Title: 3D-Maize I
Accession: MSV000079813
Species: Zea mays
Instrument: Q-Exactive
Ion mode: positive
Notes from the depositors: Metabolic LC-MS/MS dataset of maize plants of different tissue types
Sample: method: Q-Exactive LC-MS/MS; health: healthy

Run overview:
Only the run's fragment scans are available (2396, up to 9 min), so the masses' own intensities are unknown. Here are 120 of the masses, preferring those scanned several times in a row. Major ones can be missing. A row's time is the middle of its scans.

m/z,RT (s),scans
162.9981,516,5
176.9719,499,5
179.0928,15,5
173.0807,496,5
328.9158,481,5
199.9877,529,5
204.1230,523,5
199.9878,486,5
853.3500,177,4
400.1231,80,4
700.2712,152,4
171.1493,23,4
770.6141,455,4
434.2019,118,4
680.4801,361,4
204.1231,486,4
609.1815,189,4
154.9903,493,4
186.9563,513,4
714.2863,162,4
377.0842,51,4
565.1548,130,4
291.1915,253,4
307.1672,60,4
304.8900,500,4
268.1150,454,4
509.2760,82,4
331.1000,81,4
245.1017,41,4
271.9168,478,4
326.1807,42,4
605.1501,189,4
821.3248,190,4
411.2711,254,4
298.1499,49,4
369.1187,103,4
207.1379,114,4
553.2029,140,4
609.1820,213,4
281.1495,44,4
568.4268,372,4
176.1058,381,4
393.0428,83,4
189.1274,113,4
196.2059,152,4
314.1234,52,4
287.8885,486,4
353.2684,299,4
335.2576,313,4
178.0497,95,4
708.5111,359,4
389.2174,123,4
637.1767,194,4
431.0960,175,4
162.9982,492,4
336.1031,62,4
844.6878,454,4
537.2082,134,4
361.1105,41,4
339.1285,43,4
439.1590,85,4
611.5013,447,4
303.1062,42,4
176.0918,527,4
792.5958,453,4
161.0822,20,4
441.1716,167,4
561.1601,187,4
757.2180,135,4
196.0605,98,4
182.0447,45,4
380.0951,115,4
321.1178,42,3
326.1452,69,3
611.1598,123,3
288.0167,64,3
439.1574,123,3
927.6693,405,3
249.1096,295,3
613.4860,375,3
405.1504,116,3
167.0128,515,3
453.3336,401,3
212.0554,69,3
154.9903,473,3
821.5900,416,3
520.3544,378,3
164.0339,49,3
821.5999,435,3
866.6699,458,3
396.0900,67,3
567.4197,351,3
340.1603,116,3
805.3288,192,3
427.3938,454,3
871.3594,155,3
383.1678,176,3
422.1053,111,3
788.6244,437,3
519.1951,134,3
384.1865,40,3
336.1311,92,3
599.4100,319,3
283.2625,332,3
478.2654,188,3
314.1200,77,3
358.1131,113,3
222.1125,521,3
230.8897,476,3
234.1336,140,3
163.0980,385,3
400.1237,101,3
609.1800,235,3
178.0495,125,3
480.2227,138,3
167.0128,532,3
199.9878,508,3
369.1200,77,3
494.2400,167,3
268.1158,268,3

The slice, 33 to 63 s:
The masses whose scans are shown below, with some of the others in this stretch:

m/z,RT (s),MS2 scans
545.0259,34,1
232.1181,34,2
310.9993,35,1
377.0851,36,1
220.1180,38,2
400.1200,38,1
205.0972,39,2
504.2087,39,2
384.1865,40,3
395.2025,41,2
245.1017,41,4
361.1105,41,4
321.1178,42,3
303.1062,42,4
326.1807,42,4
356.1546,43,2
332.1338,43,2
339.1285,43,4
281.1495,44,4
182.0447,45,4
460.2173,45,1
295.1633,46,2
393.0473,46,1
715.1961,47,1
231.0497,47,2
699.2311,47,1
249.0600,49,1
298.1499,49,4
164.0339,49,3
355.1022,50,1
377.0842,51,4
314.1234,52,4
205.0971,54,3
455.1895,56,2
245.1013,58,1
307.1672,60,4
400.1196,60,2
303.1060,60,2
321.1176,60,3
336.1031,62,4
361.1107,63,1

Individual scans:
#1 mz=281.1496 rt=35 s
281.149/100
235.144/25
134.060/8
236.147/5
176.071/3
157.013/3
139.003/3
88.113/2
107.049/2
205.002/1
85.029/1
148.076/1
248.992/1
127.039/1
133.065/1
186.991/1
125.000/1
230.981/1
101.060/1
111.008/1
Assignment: Ion formula probably C14H21N2O4+. Class: Carboxylic acids and derivatives.
Peak assignments: 281.149 C14H21N2O4+ (precursor) | 235.144 C13H19N2O2+ | 176.071 C10H10NO2+ | 148.076 C9H10NO+ | 134.060 C8H8NO+ | 133.065 C9H9O+ | 127.039 C6H7O3+ | 107.049 C7H7O+ | 88.113 C5H14N+ | 85.029 C4H5O2+
Structure candidates for C14H20N2O4 [M+H]+, most likely first: 17% CCC(C)C(N=Cc1c(CO)cnc(C)c1O)C(=O)O | 3% Val-Tyr, CC(C)C(N)C(=O)NC(Cc1ccc(O)cc1)C(=O)O | 80% none of these

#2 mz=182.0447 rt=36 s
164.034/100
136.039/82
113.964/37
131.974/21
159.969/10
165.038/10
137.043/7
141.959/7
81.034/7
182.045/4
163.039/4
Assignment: [M+H]+ of C8H7NO4, probably DIBOA, O=C1C(O)Oc2ccccc2N1O.
Peak assignments: 182.045 C8H8NO4+ (precursor) | 164.034 C8H6NO3+ | 136.039 C7H6NO2+ | 81.034 C5H5O+
Structure candidates for C8H7NO4 [M+H]+, most likely first: 76% DIBOA, O=C1C(O)Oc2ccccc2N1O | 4% O=C1Nc2ccc(O)cc2OC1O | 20% none of these

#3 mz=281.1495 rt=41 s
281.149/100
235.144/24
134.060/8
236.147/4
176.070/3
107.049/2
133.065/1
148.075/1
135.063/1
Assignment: Ion formula probably C14H21N2O4+. Class: Carboxylic acids and derivatives.
Peak assignments: 281.149 C14H21N2O4+ (precursor) | 235.144 C13H19N2O2+ | 176.070 C10H10NO2+ | 134.060 C8H8NO+ | 133.065 C9H9O+ | 107.049 C7H7O+
Structure candidates for C14H20N2O4 [M+H]+, most likely first: 17% CCC(C)C(N=Cc1c(CO)cnc(C)c1O)C(=O)O | 3% Val-Tyr, CC(C)C(N)C(=O)NC(Cc1ccc(O)cc1)C(=O)O | 80% none of these

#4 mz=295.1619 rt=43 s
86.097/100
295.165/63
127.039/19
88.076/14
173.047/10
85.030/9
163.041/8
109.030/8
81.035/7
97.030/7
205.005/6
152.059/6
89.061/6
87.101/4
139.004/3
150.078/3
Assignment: Small ions: 127.039 C6H7O3+, 88.076 C4H10NO+, 86.097 C5H12N+. Commonly read as 86.097 (leucine or isoleucine immonium), though other structures fit. No confident formula. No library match.

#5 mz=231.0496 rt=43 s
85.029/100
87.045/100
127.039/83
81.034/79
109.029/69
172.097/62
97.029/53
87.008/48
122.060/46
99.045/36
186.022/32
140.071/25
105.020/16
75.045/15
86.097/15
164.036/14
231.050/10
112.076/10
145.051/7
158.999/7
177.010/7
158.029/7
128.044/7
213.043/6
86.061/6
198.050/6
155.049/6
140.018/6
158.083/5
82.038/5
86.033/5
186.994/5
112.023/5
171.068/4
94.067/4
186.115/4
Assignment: Small ions: 109.029 C6H5O2+, 99.045 C5H7O2+, 97.029 C5H5O2+, 87.045 C4H7O2+, 87.008 C3H3O3+, 85.029 C4H5O2+, 81.034 C5H5O+, 75.045 C3H7O2+. No confident formula. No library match.

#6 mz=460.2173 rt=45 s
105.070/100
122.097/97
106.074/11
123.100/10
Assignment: Small ions: 122.097 C8H12N+, 105.070 C8H9+. No confident formula. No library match.

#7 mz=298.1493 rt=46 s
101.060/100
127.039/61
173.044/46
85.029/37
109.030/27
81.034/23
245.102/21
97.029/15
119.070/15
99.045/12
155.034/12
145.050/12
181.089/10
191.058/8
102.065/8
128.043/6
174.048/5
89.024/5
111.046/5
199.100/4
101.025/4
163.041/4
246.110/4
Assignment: Ion C11H24NO8+, likely [M+NH4]+ of C11H20O8; structure open.
Peak assignments: 245.102 C11H17O6+ | 155.034 C7H7O4+ | 145.050 C6H9O4+ | 127.039 C6H7O3+ | 119.070 C5H11O3+ | 101.060 C5H9O2+ | 97.029 C5H5O2+ | 89.024 C3H5O3+ | 85.029 C4H5O2+ | 81.034 C5H5O+

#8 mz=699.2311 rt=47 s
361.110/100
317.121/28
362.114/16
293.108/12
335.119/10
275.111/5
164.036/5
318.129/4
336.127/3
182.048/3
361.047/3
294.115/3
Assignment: Ion C26H44NaO20+, likely [2M+Na]+ of C13H22O10; structure open. Another ion of the same compound would help confirm this.
Peak assignments: 361.110 C13H22NaO10+ | 335.119 C10H23O12+ | 317.121 C12H22NaO8+ | 275.111 C10H20NaO7+

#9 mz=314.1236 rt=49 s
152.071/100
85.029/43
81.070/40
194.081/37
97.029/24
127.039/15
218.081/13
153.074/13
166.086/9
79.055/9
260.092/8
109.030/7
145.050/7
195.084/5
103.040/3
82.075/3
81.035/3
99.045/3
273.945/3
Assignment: Ion C14H20NO7+, likely [M+H]+ of C14H19NO7; structure open.
Peak assignments: 260.092 C14H14NO4+ | 218.081 C12H12NO3+ | 194.081 C10H12NO3+ | 166.086 C9H12NO2+ | 152.071 C8H10NO2+ | 145.050 C6H9O4+ | 127.039 C6H7O3+ | 97.029 C5H5O2+ | 85.029 C4H5O2+ | 81.070 C6H9+ | 79.055 C6H7+
Structure candidates for C14H19NO7 [M+H]+, most likely first: 20% O=C1C2CC=CCC2C(=O)N1C1OC(CO)C(O)C(O)C1O (in silico) | 80% none of these

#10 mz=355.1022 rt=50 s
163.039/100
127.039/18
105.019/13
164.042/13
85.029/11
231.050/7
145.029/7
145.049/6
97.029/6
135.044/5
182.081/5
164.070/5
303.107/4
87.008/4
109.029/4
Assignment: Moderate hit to Chlorogenic Acid, O=C(C=Cc1ccc(O)c(O)c1)OC1CC(O)(C(=O)O)CC(O)C1O; C16H18O9 as [M+H]+. The formula is firmer than the structure. The isomer Cryptochlorogenic acid (O=C(C=Cc1ccc(O)c(O)c1)OC1C(O)CC(O)(C(=O)O)CC1O) fits about as well. (Organic oxygen compounds > Organooxygen compounds).
Peak assignments: 163.039 C9H7O3+ | 145.029 C9H5O2+ | 135.044 C8H7O2+

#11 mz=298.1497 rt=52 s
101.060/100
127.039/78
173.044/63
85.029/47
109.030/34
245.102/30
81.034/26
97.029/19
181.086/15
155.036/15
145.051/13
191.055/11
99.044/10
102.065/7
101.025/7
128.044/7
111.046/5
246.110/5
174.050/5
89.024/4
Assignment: Ion C11H24NO8+, likely [M+NH4]+ of C11H20O8; structure open.
Peak assignments: 245.102 C11H17O6+ | 181.086 C10H13O3+ | 127.039 C6H7O3+ | 101.060 C5H9O2+ | 99.044 C5H7O2+ | 97.029 C5H5O2+ | 89.024 C3H5O3+ | 85.029 C4H5O2+ | 81.034 C5H5O+

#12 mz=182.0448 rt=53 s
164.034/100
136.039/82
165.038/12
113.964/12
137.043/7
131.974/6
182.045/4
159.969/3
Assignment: Tentative: DIBOA (C8H7NO4, [M+H]+), c1ccc2c(c1)OC(O)C(=O)N2O, or a close isomer. Class: Organoheterocyclic compounds > Benzoxazines.
Peak assignments: 182.045 C8H8NO4+ (precursor) | 164.034 C8H6NO3+ | 136.039 C7H6NO2+

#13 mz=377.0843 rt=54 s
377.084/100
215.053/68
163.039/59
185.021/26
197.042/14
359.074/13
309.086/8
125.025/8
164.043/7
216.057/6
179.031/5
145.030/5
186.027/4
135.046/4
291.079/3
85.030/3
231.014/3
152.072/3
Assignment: Comes out with scan 10, and together they fit one molecule, C16H18O9, as [M+H]+ there and [M+Na]+ here. C16H18O9, [M+Na]+: Chlorogenic Acid or an isomer (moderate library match). O=C(C=Cc1ccc(O)c(O)c1)OC1CC(O)(C(=O)O)CC(O)C1O Could also be Cryptochlorogenic acid (O=C(C=Cc1ccc(O)c(O)c1)OC1C(O)CC(O)(C(=O)O)CC1O). Compound class: Organooxygen compounds.
Peak assignments: 377.084 C16H18NaO9+ (precursor) | 359.074 C16H16NaO8+ | 215.053 C7H12NaO6+ | 197.042 C7H10NaO5+ | 185.021 C9H6NaO3+ | 179.031 C7H8NaO4+ | 163.039 C9H7O3+

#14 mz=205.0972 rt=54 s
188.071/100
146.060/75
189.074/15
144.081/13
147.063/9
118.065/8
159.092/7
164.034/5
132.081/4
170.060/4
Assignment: Tryptophan, C11H12N2O2, [M+H]+, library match (level 2). SMILES NC(Cc1c[nH]c2ccccc12)C(=O)O Ambiguous: O=C(O)CNCc1c[nH]c2ccccc12 fits too. Belongs to Indoles and derivatives.
Peak assignments: 188.071 C11H10NO2+ | 170.060 C11H8NO+ | 159.092 C10H11N2+ | 146.060 C9H8NO+ | 144.081 C10H10N+ | 132.081 C9H10N+ | 118.065 C8H8N+

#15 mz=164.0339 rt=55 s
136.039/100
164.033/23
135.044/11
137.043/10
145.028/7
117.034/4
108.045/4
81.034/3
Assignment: This mass peaks at the same time as that of scan 2, and together they fit one molecule, C8H7NO4, as [M+H]+ there and [M+H-H2O]+ here. That would make the ion C8H6NO3+.
Peak assignments: 164.033 C8H6NO3+ (precursor) | 136.039 C7H6NO2+
Structure candidates for C8H5NO3 [M+H]+, most likely first: 24% 6-hydroxy-1,3-benzoxazole-2-carbaldehyde, O=Cc1nc2ccc(O)cc2o1 | 12% 5-hydroxy-1,3-benzoxazole-2-carbaldehyde, O=Cc1nc2cc(O)ccc2o1 | 64% none of these

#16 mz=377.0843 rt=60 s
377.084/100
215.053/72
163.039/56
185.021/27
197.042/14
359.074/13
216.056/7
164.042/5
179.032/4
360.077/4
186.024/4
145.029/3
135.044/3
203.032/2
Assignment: Appears at about the same time as scan 10, and together they fit one molecule, C16H18O9, as [M+H]+ there and [M+Na]+ here. Chlorogenic Acid, C16H18O9, [M+Na]+, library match (level 2). SMILES O=C(C=Cc1ccc(O)c(O)c1)OC1CC(O)(C(=O)O)CC(O)C1O Ambiguous: Cryptochlorogenic acid (O=C(C=Cc1ccc(O)c(O)c1)OC1C(O)CC(O)(C(=O)O)CC1O) fits too. Belongs to Organic oxygen compounds / Organooxygen compounds.
Peak assignments: 377.084 C16H18NaO9+ (precursor) | 359.074 C16H16NaO8+ | 215.053 C7H12NaO6+ | 197.042 C7H10NaO5+ | 185.021 C9H6NaO3+ | 163.039 C9H7O3+

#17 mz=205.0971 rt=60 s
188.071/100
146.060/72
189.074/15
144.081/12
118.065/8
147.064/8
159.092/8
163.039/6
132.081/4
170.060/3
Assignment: Neutral formula C11H12N2O2 ([M+H]+); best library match Tryptophan, SMILES C(c1c[nH]c2ccccc12)C(N)C(=O)O. Ambiguous: O=C(O)CNCc1c[nH]c2ccccc12 fits too. Belongs to Indoles and derivatives.
Peak assignments: 188.071 C11H10NO2+ | 170.060 C11H8NO+ | 159.092 C10H11N2+ | 146.060 C9H8NO+ | 144.081 C10H10N+ | 132.081 C9H10N+ | 118.065 C8H8N+

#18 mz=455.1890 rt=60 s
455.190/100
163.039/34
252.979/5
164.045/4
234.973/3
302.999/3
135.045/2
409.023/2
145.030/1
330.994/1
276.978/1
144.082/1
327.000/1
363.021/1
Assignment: [M+Na]+ of C20H32O10; best candidate, uncertain: 1,4,7,14,17,20-hexaoxacyclohexacosane-8,13,21,26-tetrone, O=C1CCCCC(=O)OCCOCCOC(=O)CCCCC(=O)OCCOCCO1. Class: Carboxylic acids and derivatives. Another ion of the same compound would help confirm this.
Peak assignments: 455.190 C20H32NaO10+ (precursor) | 163.039 C9H7O3+

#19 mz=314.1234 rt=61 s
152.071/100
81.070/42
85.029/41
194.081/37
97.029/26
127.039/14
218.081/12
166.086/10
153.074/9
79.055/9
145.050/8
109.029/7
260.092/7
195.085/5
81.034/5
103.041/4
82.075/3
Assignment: Ion C14H20NO7+, likely [M+H]+ of C14H19NO7; structure open.
Peak assignments: 260.092 C14H14NO4+ | 218.081 C12H12NO3+ | 194.081 C10H12NO3+ | 166.086 C9H12NO2+ | 152.071 C8H10NO2+ | 145.050 C6H9O4+ | 127.039 C6H7O3+ | 109.029 C6H5O2+ | 97.029 C5H5O2+ | 85.029 C4H5O2+ | 81.070 C6H9+ | 81.034 C5H5O+ | 79.055 C6H7+
Structure candidates for C14H19NO7 [M+H]+, most likely first: 20% O=C1C2CC=CCC2C(=O)N1C1OC(CO)C(O)C(O)C1O (in silico) | 80% none of these

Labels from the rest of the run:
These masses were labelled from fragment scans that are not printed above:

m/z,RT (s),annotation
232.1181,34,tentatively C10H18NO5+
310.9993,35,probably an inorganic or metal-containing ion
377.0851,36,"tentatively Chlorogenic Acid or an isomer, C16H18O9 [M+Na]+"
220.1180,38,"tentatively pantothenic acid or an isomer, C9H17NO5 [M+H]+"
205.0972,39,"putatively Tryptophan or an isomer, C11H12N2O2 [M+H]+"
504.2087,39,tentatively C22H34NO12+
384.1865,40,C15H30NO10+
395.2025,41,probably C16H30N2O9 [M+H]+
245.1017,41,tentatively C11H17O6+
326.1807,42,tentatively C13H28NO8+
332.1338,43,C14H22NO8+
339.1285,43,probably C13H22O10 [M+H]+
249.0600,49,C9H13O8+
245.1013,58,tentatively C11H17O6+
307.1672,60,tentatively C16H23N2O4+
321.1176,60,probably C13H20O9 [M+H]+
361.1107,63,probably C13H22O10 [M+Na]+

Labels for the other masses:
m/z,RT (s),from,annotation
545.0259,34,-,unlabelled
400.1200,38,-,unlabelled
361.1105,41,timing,probably [M+Na]+ of the molecule that gives 339.1285 (C13H22O10)
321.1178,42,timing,probably [M+H-H2O]+ of the molecule that gives 339.1285 (C13H22O10)
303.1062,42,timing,probably [M+H-2H2O]+ of the molecule that gives 339.1285 (C13H22O10)
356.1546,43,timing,probably [M+NH4]+ of the molecule that gives 339.1285 (C13H22O10)
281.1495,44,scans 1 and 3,tentatively C14H21N2O4+
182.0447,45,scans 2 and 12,"likely DIBOA, C8H7NO4 [M+H]+"
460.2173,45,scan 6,unlabelled
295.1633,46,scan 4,unlabelled
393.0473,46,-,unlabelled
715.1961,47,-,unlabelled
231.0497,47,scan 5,unlabelled
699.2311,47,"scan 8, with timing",probably [2M+Na]+ of the molecule that gives 339.1285 (C13H22O10)
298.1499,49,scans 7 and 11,probably C11H20O8 [M+NH4]+
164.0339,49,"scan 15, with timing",probably [M+H-H2O]+ of the molecule that gives 182.0447 (likely DIBOA)
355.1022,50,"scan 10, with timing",probably [M+H]+ of the molecule that gives 377.0842 (putatively Chlorogenic Acid or an isomer)
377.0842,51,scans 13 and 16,"putatively Chlorogenic Acid or an isomer, C16H18O9 [M+Na]+"
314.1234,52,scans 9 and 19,probably C14H19NO7 [M+H]+
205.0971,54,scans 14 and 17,"putatively Tryptophan or an isomer, C11H12N2O2 [M+H]+"
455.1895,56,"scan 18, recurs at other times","tentatively 1,4,7,14,17,20-hexaoxacyclohexacosane-8,13,21,26-tetrone, C20H32O10 [M+Na]+, usually a lab contaminant (perhaps background, or a peak's tail)"
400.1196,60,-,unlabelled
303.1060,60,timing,probably [M+H-H2O]+ of the molecule that gives 321.1176 (C13H20O9)
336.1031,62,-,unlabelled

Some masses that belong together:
- At 43 s, 6 masses probably come from one molecule, C13H22O10: 339.1285 [M+H]+, 361.1105 [M+Na]+, 356.1546 [M+NH4]+, 321.1178 [M+H-H2O]+, 303.1062 [M+H-2H2O]+ and 699.2311 [2M+Na]+.
- At 45 s, 2 masses probably come from one molecule, likely DIBOA (C8H7NO4): 182.0447 [M+H]+ and 164.0339 [M+H-H2O]+.
- At 51 s, 2 masses probably come from one molecule, putatively Chlorogenic Acid or an isomer (C16H18O9): 377.0842 [M+Na]+ and 355.1022 [M+H]+.
- At 60 s, 2 masses probably come from one molecule, C13H20O9: 321.1176 [M+H]+ and 303.1060 [M+H-H2O]+.